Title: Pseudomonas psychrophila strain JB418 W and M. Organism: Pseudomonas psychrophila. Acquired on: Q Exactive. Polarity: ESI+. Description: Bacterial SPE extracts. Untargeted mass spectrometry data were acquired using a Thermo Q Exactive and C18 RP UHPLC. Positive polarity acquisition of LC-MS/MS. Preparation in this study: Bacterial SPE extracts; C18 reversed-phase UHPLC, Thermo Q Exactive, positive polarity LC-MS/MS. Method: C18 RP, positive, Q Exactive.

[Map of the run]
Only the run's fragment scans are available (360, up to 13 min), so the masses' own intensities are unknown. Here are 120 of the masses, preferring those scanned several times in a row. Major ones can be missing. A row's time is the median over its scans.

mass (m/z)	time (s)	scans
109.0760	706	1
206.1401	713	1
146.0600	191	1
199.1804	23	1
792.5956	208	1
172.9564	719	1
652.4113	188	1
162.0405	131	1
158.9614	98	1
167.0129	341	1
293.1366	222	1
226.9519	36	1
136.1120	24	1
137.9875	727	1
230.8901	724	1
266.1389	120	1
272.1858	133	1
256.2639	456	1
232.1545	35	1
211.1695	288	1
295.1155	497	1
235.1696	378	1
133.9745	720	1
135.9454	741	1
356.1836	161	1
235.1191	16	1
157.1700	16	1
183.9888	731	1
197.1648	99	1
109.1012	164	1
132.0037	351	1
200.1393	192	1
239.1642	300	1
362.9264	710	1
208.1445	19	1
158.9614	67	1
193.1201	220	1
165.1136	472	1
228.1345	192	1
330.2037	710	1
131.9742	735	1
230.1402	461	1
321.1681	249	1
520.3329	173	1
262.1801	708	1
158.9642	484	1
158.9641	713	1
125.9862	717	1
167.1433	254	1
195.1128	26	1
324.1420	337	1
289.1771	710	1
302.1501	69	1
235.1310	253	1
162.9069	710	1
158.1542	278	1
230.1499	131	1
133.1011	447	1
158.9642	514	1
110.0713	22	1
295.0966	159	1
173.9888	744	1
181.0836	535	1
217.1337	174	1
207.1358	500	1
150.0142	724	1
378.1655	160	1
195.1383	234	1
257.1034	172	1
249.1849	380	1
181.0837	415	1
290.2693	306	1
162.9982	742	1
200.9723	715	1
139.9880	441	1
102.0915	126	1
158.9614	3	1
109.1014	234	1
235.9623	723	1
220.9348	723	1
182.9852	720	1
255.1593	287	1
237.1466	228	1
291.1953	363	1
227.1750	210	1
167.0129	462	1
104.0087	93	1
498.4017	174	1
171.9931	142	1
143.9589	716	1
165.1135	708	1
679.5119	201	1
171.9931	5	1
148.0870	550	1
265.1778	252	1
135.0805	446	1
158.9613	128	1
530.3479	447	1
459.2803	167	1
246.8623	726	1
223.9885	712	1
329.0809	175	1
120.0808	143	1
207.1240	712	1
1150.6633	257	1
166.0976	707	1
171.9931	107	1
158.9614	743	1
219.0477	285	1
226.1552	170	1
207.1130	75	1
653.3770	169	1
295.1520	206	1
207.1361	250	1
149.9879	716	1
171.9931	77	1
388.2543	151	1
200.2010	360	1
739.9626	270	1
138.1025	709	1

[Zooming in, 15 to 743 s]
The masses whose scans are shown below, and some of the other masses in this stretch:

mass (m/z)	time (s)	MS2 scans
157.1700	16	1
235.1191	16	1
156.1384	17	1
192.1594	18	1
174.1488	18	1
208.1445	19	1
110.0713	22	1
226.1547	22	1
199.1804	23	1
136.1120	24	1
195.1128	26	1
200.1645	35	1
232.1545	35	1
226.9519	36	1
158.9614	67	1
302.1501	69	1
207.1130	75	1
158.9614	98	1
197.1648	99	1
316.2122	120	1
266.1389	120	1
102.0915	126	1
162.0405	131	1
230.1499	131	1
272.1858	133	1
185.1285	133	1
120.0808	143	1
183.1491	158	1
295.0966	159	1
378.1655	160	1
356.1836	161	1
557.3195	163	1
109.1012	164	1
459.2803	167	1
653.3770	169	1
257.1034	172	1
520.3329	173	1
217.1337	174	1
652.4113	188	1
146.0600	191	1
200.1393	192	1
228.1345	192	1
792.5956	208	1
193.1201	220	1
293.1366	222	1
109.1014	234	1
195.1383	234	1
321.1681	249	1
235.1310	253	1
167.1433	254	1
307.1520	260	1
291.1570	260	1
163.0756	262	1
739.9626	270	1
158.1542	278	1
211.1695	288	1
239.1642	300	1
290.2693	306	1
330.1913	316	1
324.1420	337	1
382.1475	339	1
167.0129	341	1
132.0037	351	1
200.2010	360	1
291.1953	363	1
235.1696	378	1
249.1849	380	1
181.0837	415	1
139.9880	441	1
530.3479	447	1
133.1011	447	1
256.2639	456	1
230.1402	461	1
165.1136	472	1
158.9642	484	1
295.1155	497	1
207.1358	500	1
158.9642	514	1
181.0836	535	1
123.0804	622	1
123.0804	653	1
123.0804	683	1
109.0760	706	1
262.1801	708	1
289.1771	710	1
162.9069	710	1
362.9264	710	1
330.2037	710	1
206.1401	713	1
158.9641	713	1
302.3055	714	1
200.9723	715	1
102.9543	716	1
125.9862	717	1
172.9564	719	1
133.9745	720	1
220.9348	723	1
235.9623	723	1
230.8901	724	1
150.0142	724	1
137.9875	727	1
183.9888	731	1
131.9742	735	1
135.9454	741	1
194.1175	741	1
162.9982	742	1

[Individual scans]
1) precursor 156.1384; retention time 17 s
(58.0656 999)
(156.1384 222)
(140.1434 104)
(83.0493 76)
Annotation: The ion is C9H18NO+. Class: Piperidines. May be an in-source fragment.
Peak assignments: 58.0656 C3H8N+; 83.0493 C5H7O+; 156.1384 C9H18NO+ (precursor)

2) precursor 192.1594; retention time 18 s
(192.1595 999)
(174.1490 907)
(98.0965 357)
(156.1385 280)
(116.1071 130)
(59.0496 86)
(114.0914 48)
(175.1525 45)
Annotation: [M+H]+ of Triisopropanolamine (C9H21NO3); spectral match. OC(C)CN(CC(C)O)CC(C)O.
Peak assignments: 59.0496 C3H7O+; 98.0965 C6H12N+; 114.0914 C6H12NO+; 116.1071 C6H14NO+; 156.1385 C9H18NO+; 174.1490 C9H20NO2+; 192.1595 C9H22NO3+ (precursor)

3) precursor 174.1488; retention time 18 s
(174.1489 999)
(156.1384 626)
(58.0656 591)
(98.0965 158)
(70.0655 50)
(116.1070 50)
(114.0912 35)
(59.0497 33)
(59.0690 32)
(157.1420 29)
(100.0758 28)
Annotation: Comes out with scan 2, and the two masses fit one molecule, C9H21NO3, as [M+H]+ there and [M+H-H2O]+ here. That would make the ion C9H20NO2+.
Peak assignments: 58.0656 C3H8N+; 59.0497 C3H7O+; 70.0655 C4H8N+; 98.0965 C6H12N+; 100.0758 C5H10NO+; 114.0912 C6H12NO+; 116.1070 C6H14NO+; 156.1384 C9H18NO+; 174.1489 C9H20NO2+ (precursor)

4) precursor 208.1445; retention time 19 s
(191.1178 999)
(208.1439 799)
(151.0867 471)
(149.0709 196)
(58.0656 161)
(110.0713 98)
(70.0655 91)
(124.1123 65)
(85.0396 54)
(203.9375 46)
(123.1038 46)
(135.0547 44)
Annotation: The ion is C11H18N3O+.
Peak assignments: 58.0656 C3H8N+; 70.0655 C4H8N+; 85.0396 C3H5N2O+; 110.0713 C5H8N3+; 124.1123 C8H14N+; 135.0547 C7H7N2O+; 149.0709 C8H9N2O+; 151.0867 C8H11N2O+; 191.1178 C11H15N2O+; 208.1439 C11H18N3O+ (precursor)

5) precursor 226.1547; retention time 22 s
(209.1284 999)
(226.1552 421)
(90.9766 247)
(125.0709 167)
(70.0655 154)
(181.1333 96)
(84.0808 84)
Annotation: C11H20N3O2+; most likely C11H19N3O2 as [M+H]+. No structure assigned.
Possible structures for C11H19N3O2 [M+H]+ (probability): NCCCCC1NC(=O)C2CCCN2C1=O (19%); none of these (81%)
Peak assignments: 70.0655 C4H8N+; 84.0808 C5H10N+; 125.0709 C6H9N2O+; 181.1333 C10H17N2O+; 209.1284 C11H17N2O2+; 226.1552 C11H20N3O2+ (precursor)

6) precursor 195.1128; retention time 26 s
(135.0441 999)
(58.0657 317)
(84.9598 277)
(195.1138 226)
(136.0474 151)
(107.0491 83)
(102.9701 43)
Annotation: The ion is C10H15N2O2+.
Possible structures for C10H14N2O2 [M+H]+ (probability): 4-[(2-aminoethylamino)methyl]benzoic acid, NCCNCc1ccc(C(=O)O)cc1 (10%); 2-aminoethyl 4-(aminomethyl)benzoate, NCCOC(=O)c1ccc(CN)cc1 (5%); none of these (85%)
Peak assignments: 58.0657 C3H8N+; 107.0491 C7H7O+; 135.0441 C8H7O2+; 195.1138 C10H15N2O2+ (precursor)

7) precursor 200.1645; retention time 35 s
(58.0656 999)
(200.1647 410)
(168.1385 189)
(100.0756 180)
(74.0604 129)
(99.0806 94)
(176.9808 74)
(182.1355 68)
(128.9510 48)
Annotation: The ion is C11H22NO2+.
Peak assignments: 58.0656 C3H8N+; 74.0604 C3H8NO+; 99.0806 C6H11O+; 100.0756 C5H10NO+; 168.1385 C10H18NO+; 200.1647 C11H22NO2+ (precursor)

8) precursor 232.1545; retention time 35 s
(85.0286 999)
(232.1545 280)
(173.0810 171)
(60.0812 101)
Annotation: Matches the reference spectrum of CAR 4:0: C11H22NO4, ion [M]+. Branching and the place of the chain on the backbone are not determined. Compound class: acylcarnitine.
Peak assignments: 60.0812 C3H10N+; 85.0286 C4H5O2+; 173.0810 C8H13O4+; 232.1545 C11H22NO4+ (precursor)

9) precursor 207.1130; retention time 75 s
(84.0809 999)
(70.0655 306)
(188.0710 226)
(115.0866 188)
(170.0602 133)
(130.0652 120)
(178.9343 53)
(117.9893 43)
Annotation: The ion is C11H15N2O2+.
Possible structures for C11H11NO2 [M+NH4]+ (probability): Indole-3-propionic acid, O=C(O)CCc1c[nH]c2ccccc12 (26%); none of these (74%)
Peak assignments: 70.0655 C4H8N+; 84.0809 C5H10N+; 115.0866 C5H11N2O+; 130.0652 C9H8N+

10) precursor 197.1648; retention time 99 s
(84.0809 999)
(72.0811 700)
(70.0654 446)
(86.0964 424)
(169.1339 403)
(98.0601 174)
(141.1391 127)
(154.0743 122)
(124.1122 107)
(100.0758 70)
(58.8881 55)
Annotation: The ion is C11H21N2O+.
Peak assignments: 70.0654 C4H8N+; 72.0811 C4H10N+; 84.0809 C5H10N+; 86.0964 C5H12N+; 98.0601 C5H8NO+; 100.0758 C5H10NO+; 124.1122 C8H14N+; 141.1391 C8H17N2+; 169.1339 C9H17N2O+

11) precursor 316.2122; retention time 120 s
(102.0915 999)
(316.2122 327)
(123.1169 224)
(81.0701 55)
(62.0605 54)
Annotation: C16H30NO5+; most likely C16H29NO5 as [M+H]+. No structure assigned. Class: Fatty Acyls.
Possible structures for C16H29NO5 [M+H]+ (probability): COC(=O)CCC(=O)OCCN1C(C)(C)CC(O)CC1(C)C (11%); CC1(C)CC(OC(=O)CCCC(=O)O)CC(C)(C)N1CCO (in silico) (3%); COC(=O)CCC(=O)OC1CC(C)(C)N(CCO)C(C)(C)C1 (in silico) (3%); none of these (83%)
Peak assignments: 62.0605 C2H8NO+; 81.0701 C6H9+; 102.0915 C5H12NO+; 123.1169 C9H15+; 316.2122 C16H30NO5+ (precursor)

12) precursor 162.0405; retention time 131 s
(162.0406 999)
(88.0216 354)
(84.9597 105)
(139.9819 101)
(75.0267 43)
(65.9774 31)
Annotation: The ion is C6H12NS2+.
Peak assignments: 75.0267 C3H7S+; 88.0216 C3H6NS+; 162.0406 C6H12NS2+ (precursor)

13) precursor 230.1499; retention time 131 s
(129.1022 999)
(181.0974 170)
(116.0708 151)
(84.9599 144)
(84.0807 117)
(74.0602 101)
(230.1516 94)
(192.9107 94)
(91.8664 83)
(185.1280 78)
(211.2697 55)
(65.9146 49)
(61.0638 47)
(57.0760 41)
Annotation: Ion formula probably C10H20N3O3+. Class: Carboxylic acids and derivatives.
Peak assignments: 74.0602 C3H8NO+; 84.0807 C5H10N+; 116.0708 C5H10NO2+; 129.1022 C6H13N2O+; 181.0974 C9H13N2O2+; 185.1280 C9H17N2O2+; 230.1516 C10H20N3O3+ (precursor)

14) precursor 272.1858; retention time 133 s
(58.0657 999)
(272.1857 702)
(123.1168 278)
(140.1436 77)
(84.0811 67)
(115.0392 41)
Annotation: The ion is C14H26NO4+. Class: Fatty Acyls.
Peak assignments: 58.0657 C3H8N+; 84.0811 C5H10N+; 115.0392 C5H7O3+; 123.1168 C9H15+; 140.1436 C9H18N+; 272.1857 C14H26NO4+ (precursor)

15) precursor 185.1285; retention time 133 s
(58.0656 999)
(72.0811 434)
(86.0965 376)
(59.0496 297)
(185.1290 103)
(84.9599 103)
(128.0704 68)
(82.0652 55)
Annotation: The ion is C9H17N2O2+.
Peak assignments: 58.0656 C3H8N+; 59.0496 C3H7O+; 72.0811 C4H10N+; 82.0652 C5H8N+; 86.0965 C5H12N+; 128.0704 C6H10NO2+; 185.1290 C9H17N2O2+ (precursor)

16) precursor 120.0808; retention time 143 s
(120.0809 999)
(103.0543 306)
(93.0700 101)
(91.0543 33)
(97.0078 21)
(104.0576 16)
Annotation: The ion is C8H10N+.
Peak assignments: 91.0543 C7H7+; 93.0700 C7H9+; 103.0543 C8H7+; 120.0809 C8H10N+ (precursor)

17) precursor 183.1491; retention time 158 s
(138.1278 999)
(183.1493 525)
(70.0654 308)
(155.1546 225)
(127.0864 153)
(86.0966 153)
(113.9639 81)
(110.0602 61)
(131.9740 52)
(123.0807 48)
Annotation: The ion is C10H19N2O+. Class: Carboxylic acids and derivatives.
Peak assignments: 70.0654 C4H8N+; 86.0966 C5H12N+; 110.0602 C6H8NO+; 123.0807 C8H11O+; 127.0864 C6H11N2O+; 138.1278 C9H16N+; 155.1546 C9H19N2+; 183.1493 C10H19N2O+ (precursor)

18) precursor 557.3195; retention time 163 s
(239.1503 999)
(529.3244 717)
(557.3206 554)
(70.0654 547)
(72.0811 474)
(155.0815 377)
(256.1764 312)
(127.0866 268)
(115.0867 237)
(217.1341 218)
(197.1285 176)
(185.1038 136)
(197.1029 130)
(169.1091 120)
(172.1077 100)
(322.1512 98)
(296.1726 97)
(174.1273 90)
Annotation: C27H41N8O5+; most likely C27H40N8O5 as [M+H]+. No structure assigned. Class: Carboxylic acids and derivatives.
Peak assignments: 70.0654 C4H8N+; 72.0811 C4H10N+; 115.0867 C5H11N2O+; 127.0866 C6H11N2O+; 155.0815 C7H11N2O2+; 169.1091 C7H13N4O+; 172.1077 C7H14N3O2+; 174.1273 C12H16N+; 185.1038 C7H13N4O2+; 197.1029 C8H13N4O2+; 197.1285 C10H17N2O2+; 217.1341 C13H17N2O+; 239.1503 C11H19N4O2+; 256.1764 C11H22N5O2+; 296.1726 C13H22N5O3+; 322.1512 C14H20N5O4+; 529.3244 C26H41N8O4+; 557.3206 C27H41N8O5+ (precursor)

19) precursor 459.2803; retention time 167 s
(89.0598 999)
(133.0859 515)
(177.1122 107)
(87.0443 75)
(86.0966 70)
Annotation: decaethylene glycol, OCCOCCOCCOCCOCCOCCOCCOCCOCCOCCO; C20H42O11, [M+H]+. No standard was run. Class: Organooxygen compounds.
Possible structures for C20H42O11 [M+H]+ (probability): decaethylene glycol, OCCOCCOCCOCCOCCOCCOCCOCCOCCOCCO (90%); none of these (10%)
Peak assignments: 87.0443 C4H7O2+; 89.0598 C4H9O2+ (*CCOCCO); 133.0859 C6H13O3+ (*CCOCCOCCO); 177.1122 C8H17O4+ (*CCOCCOCCOCCO)

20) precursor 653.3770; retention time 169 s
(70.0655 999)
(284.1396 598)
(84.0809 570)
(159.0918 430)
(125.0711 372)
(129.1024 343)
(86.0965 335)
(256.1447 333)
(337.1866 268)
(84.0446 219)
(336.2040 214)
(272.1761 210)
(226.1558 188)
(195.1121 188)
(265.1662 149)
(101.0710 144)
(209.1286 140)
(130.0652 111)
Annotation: C33H49N8O6+; most likely C33H48N8O6 as [M+H]+. No structure assigned. Class: Carboxylic acids and derivatives.
Peak assignments: 70.0655 C4H8N+; 84.0446 C4H6NO+; 84.0809 C5H10N+; 86.0965 C5H12N+; 101.0710 C4H9N2O+; 125.0711 C6H9N2O+; 129.1024 C6H13N2O+; 130.0652 C9H8N+; 159.0918 C10H11N2+; 195.1121 C10H15N2O2+; 209.1286 C11H17N2O2+; 226.1558 C11H20N3O2+; 256.1447 C15H18N3O+; 265.1662 C13H21N4O2+; 272.1761 C16H22N3O+; 284.1396 C16H18N3O2+; 336.2040 C16H26N5O3+; 337.1866 C16H25N4O4+

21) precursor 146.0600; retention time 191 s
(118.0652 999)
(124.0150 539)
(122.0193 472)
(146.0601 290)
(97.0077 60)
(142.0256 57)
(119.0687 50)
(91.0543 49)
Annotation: The ion is C9H8NO+.

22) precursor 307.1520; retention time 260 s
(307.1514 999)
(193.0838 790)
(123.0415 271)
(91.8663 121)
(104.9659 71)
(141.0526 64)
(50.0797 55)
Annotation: The ion is C15H24NaO5+.
Peak assignments: 123.0415 C5H8NaO2+; 141.0526 C5H10NaO3+; 193.0838 C9H14NaO3+; 307.1514 C15H24NaO5+ (precursor)

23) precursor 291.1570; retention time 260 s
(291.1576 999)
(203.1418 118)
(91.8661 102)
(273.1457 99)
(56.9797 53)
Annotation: The ion is C15H24NaO4+.
Peak assignments: 203.1418 C12H20NaO+; 273.1457 C15H22NaO3+; 291.1576 C15H24NaO4+ (precursor)

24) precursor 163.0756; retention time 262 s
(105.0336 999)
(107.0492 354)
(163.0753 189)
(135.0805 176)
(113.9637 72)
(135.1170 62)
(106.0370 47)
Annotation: The ion is C10H11O2+.
Possible structures for C10H10O2 [M+H]+ (probability): Allyl benzoate, C=CCOC(=O)c1ccccc1 (40%); 1-phenylbutane-1,2-dione, CCC(=O)C(=O)c1ccccc1 (11%); none of these (49%)
Peak assignments: 105.0336 C7H5O+; 107.0492 C7H7O+; 135.0805 C9H11O+; 163.0753 C10H11O2+ (precursor)

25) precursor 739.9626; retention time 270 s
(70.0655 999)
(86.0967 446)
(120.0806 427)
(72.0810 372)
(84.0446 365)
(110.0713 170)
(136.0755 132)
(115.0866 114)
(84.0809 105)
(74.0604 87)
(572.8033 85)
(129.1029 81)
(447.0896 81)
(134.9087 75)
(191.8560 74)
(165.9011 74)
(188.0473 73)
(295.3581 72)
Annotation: Low-mass fragments fit 136.0755 C8H10NO+, 129.1029 C6H13N2O+, 120.0806 C8H10N+, 115.0866 C5H11N2O+, 110.0713 C5H8N3+, 86.0967 C5H12N+, 84.0809 C5H10N+, 84.0446 C4H6NO+, 74.0604 C3H8NO+, 72.0810 C4H10N+, 70.0655 C4H8N+.

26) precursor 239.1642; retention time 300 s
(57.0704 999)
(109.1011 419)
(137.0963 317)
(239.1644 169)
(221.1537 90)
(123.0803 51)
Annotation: The ion is C14H23O3+.
Peak assignments: 57.0704 C4H9+; 109.1011 C8H13+; 123.0803 C8H11O+; 137.0963 C9H13O+; 221.1537 C14H21O2+; 239.1644 C14H23O3+ (precursor)

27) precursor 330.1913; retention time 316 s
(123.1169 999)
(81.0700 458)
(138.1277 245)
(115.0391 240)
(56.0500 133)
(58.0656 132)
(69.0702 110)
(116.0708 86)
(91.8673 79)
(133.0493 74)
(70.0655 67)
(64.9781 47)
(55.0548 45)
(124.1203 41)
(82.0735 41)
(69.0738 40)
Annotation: C16H28NO6+; most likely C16H27NO6 as [M+H]+. No structure assigned. Class: Fatty Acyls.
Peak assignments: 55.0548 C4H7+; 56.0500 C3H6N+; 58.0656 C3H8N+; 69.0702 C5H9+; 70.0655 C4H8N+; 81.0700 C6H9+; 115.0391 C5H7O3+; 116.0708 C5H10NO2+; 123.1169 C9H15+; 133.0493 C5H9O4+; 138.1277 C9H16N+

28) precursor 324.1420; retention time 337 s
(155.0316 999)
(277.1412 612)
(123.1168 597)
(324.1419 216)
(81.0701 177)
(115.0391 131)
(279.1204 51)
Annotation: C14H23NNaO6+; most likely C14H23NO6 as [M+Na]+. No structure assigned. Class: Fatty Acyls.
Peak assignments: 81.0701 C6H9+; 115.0391 C5H7O3+; 123.1168 C9H15+; 155.0316 C5H8NaO4+; 279.1204 C13H20NaO5+; 324.1419 C14H23NNaO6+ (precursor)

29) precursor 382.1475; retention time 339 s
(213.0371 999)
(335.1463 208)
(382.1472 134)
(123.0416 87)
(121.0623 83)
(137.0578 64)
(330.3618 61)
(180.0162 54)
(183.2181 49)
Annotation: Ion formula probably C16H25NNaO8+.
Peak assignments: 121.0623 C6H10NaO+; 123.0416 C5H8NaO2+; 137.0578 C6H10NaO2+; 213.0371 C7H10NaO6+; 382.1472 C16H25NNaO8+ (precursor)

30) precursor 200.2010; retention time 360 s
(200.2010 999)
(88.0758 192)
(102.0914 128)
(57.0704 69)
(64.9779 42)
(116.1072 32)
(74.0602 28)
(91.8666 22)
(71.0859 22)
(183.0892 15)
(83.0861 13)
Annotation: C12H26NO+; most likely C12H25NO as [M+H]+. No structure assigned. Class: Fatty Acyls.
Possible structures for C12H25NO [M+H]+ (probability): Dodecanamide, CCCCCCCCCCCC(N)=O (38%); N,N-Dimethyldecanamide, CCCCCCCCCC(=O)N(C)C (6%); none of these (56%)
Peak assignments: 57.0704 C4H9+; 71.0859 C5H11+; 74.0602 C3H8NO+; 83.0861 C6H11+; 88.0758 C4H10NO+; 102.0914 C5H12NO+; 116.1072 C6H14NO+; 200.2010 C12H26NO+ (precursor)

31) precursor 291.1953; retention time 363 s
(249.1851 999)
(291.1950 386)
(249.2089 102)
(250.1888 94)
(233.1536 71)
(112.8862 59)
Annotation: The ion is C18H27O3+.
Peak assignments: 233.1536 C15H21O2+; 249.1851 C16H25O2+; 291.1950 C18H27O3+ (precursor)

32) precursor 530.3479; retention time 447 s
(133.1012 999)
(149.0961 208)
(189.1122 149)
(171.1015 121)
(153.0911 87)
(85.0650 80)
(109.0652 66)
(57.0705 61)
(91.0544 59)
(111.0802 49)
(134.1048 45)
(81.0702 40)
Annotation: The ion is C31H48NO6+. Class: Benzene and substituted derivatives.
Peak assignments: 57.0705 C4H9+; 81.0702 C6H9+; 85.0650 C5H9O+; 91.0544 C7H7+; 109.0652 C7H9O+; 111.0802 C7H11O+; 133.1012 C10H13+; 149.0961 C10H13O+; 153.0911 C9H13O2+; 171.1015 C9H15O3+; 189.1122 C9H17O4+

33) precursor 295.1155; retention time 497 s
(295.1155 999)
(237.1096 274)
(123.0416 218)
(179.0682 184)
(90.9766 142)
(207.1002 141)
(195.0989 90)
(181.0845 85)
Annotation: The ion is C13H20NaO6+.
Peak assignments: 123.0416 C5H8NaO2+; 179.0682 C8H12NaO3+; 181.0845 C8H14NaO3+; 195.0989 C9H16NaO3+; 207.1002 C10H16NaO3+; 237.1096 C11H18NaO4+; 295.1155 C13H20NaO6+ (precursor)

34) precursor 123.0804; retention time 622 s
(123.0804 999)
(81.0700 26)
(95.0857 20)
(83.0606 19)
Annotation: The ion is C8H11O+.
Peak assignments: 81.0700 C6H9+; 95.0857 C7H11+; 123.0804 C8H11O+ (precursor)

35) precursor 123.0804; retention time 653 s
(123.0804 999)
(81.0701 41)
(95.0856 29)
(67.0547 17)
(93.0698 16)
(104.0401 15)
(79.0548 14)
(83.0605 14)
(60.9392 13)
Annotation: C8H11O+; most likely C8H10O as [M+H]+. No structure assigned. Class: Phenols.
Possible structures for C8H10O [M+H]+ (probability): 3,4-Xylenol, Cc1ccc(O)cc1C (8%); 2,6-Xylenol, Cc1cccc(C)c1O (6%); 4-Ethylphenol, CCc1ccc(O)cc1 (5%); 2,4-dimethylphenol, Cc1ccc(O)c(C)c1 (4%); 2,3-dimethylphenol, Cc1cccc(O)c1C (4%); none of these (73%)
Peak assignments: 67.0547 C5H7+; 79.0548 C6H7+; 81.0701 C6H9+; 93.0698 C7H9+; 95.0856 C7H11+; 123.0804 C8H11O+ (precursor)

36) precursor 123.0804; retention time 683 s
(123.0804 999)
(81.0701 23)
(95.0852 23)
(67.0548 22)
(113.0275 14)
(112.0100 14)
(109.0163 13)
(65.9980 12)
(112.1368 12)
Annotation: The ion is C8H11O+.
Possible structures for C8H10O [M+H]+ (probability): 7-methyl-5-oxatetracyclo[4.2.0.01,7.02,4]octane, CC12CC13C1CC1OC23 (12%); 1,2,3,5-tetrahydropentalen-2-ol, OC1CC2=CCC=C2C1 (5%); none of these (83%)
Peak assignments: 67.0548 C5H7+; 81.0701 C6H9+; 95.0852 C7H11+; 123.0804 C8H11O+ (precursor)

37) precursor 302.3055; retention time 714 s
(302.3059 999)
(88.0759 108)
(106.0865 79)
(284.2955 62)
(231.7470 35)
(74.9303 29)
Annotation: C18H40NO2+; most likely C18H39NO2 as [M+H]+. No structure assigned.
Possible structures (probability): 2,2'-(Tetradecylimino)diethanol, CCCCCCCCCCCCCCN(CCO)CCO as [M+H]+ (38%); stearic acid, CCCCCCCCCCCCCCCCCC(=O)O as [M+NH4]+ (27%); none of these (35%)
Peak assignments: 88.0759 C4H10NO+; 106.0865 C4H12NO2+; 284.2955 C18H38NO+; 302.3059 C18H40NO2+ (precursor)

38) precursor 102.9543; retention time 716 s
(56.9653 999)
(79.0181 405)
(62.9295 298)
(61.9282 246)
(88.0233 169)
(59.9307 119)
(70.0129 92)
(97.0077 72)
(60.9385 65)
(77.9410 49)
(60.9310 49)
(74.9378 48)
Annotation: Reads as inorganic or metal-containing ion.

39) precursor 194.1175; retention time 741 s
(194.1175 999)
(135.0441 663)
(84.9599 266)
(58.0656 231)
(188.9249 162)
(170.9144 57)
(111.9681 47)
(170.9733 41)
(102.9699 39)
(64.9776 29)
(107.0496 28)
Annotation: The ion is C11H16NO2+.
Possible structures for C11H16NO2 [M]+ (probability): (4-carboxyphenyl)methyl-trimethylazanium, C[N+](C)(C)Cc1ccc(C(=O)O)cc1 (32%); (3-carboxyphenyl)methyl-trimethylazanium, C[N+](C)(C)Cc1cccc(C(=O)O)c1 (5%); none of these (63%)
Peak assignments: 58.0656 C3H8N+; 107.0496 C7H7O+; 135.0441 C8H7O2+; 194.1175 C11H16NO2+ (precursor)

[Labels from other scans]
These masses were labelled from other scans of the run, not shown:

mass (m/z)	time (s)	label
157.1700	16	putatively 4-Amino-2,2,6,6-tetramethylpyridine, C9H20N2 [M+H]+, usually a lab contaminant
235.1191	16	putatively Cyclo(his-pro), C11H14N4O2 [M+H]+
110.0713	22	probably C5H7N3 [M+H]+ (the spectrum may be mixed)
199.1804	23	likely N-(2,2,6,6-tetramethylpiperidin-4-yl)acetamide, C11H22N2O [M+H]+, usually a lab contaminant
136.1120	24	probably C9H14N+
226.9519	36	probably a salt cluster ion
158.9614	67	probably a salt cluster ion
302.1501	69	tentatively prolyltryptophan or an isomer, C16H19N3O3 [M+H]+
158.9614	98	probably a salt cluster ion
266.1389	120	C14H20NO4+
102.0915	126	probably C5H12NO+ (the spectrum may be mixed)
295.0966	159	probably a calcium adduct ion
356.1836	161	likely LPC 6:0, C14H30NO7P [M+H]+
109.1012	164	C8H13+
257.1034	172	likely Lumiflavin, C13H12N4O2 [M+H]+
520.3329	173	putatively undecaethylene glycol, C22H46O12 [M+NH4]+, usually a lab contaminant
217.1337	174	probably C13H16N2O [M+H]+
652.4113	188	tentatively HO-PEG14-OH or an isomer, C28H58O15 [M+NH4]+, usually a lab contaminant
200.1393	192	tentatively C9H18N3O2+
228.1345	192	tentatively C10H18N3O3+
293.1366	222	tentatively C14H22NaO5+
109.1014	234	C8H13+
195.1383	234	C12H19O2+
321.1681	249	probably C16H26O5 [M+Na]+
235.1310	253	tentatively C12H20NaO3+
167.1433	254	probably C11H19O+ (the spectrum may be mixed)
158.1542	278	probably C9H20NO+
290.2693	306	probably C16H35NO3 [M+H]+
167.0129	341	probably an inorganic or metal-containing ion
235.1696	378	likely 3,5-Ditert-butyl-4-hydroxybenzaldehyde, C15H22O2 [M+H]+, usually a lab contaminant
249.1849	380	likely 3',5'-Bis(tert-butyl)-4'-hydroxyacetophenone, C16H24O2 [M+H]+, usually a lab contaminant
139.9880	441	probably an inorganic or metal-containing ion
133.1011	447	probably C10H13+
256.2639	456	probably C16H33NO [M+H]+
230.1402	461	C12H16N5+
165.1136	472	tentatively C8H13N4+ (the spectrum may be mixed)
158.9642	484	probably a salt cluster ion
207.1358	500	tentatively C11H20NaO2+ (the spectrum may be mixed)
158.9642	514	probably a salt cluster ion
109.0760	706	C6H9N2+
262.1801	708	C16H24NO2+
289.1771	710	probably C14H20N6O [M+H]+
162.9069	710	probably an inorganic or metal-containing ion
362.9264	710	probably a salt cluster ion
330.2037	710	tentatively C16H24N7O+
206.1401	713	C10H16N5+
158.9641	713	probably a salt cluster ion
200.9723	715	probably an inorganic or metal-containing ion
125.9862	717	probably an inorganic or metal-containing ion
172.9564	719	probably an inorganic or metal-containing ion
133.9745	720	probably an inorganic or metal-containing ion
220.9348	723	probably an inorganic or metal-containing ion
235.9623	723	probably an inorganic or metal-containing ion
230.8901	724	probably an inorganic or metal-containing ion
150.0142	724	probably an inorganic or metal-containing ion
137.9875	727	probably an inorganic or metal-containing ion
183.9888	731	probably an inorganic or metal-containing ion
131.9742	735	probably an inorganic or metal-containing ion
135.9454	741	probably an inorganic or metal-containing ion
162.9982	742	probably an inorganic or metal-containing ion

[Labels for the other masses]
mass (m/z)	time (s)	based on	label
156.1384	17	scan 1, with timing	probably [M+H-2H2O]+ of the molecule that gives 192.1594 (putatively Triisopropanolamine), usually a lab contaminant
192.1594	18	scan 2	putatively Triisopropanolamine, C9H21NO3 [M+H]+, usually a lab contaminant
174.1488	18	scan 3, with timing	probably [M+H-H2O]+ of the molecule that gives 192.1594 (putatively Triisopropanolamine), usually a lab contaminant
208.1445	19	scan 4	C11H18N3O+
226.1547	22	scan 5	probably C11H19N3O2 [M+H]+
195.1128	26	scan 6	C10H15N2O2+
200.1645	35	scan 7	C11H22NO2+
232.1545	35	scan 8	putatively CAR 4:0, C11H22NO4 [M]+
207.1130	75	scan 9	C11H15N2O2+
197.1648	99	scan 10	C11H21N2O+
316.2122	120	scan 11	probably C16H29NO5 [M+H]+
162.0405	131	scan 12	C6H12NS2+
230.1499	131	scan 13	tentatively C10H20N3O3+
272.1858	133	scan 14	C14H26NO4+
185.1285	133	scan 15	C9H17N2O2+
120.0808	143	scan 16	C8H10N+
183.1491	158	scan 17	C10H19N2O+
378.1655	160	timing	probably [M+Na]+ of the molecule that gives 356.1836 (likely LPC 6:0)
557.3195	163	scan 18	probably C27H40N8O5 [M+H]+
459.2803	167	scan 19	decaethylene glycol, C20H42O11 [M+H]+, usually a lab contaminant
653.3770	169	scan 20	probably C33H48N8O6 [M+H]+
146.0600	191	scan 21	probably C9H8NO+
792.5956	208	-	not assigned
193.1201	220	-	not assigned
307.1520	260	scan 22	C15H24NaO5+
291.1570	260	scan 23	C15H24NaO4+
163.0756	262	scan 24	C10H11O2+
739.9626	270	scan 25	not assigned
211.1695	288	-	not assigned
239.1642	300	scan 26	C14H23O3+
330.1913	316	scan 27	probably C16H27NO6 [M+H]+
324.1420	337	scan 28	probably C14H23NO6 [M+Na]+
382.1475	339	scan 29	tentatively C16H25NNaO8+
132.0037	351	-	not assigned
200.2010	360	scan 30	probably C12H25NO [M+H]+
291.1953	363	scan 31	C18H27O3+
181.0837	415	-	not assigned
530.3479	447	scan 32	C31H48NO6+
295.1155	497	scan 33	C13H20NaO6+
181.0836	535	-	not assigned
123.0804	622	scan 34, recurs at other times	C8H11O+ (perhaps background, or a peak's tail)
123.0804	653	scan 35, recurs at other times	probably C8H10O [M+H]+ (perhaps background, or a peak's tail)
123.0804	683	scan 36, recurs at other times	C8H11O+ (perhaps background, or a peak's tail)
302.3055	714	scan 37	probably C18H39NO2 [M+H]+
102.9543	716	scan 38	probably an inorganic or metal-containing ion
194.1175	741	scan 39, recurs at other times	C11H16NO2+ (perhaps background, or a peak's tail)

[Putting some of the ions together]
- At 18 s, 3 masses probably come from one molecule, putatively Triisopropanolamine (C9H21NO3), usually a lab contaminant: 192.1594 [M+H]+, 174.1488 [M+H-H2O]+ and 156.1384 [M+H-2H2O]+.
- At 161 s, 2 masses probably come from one molecule, likely LPC 6:0 (C14H30NO7P): 356.1836 [M+H]+ and 378.1655 [M+Na]+.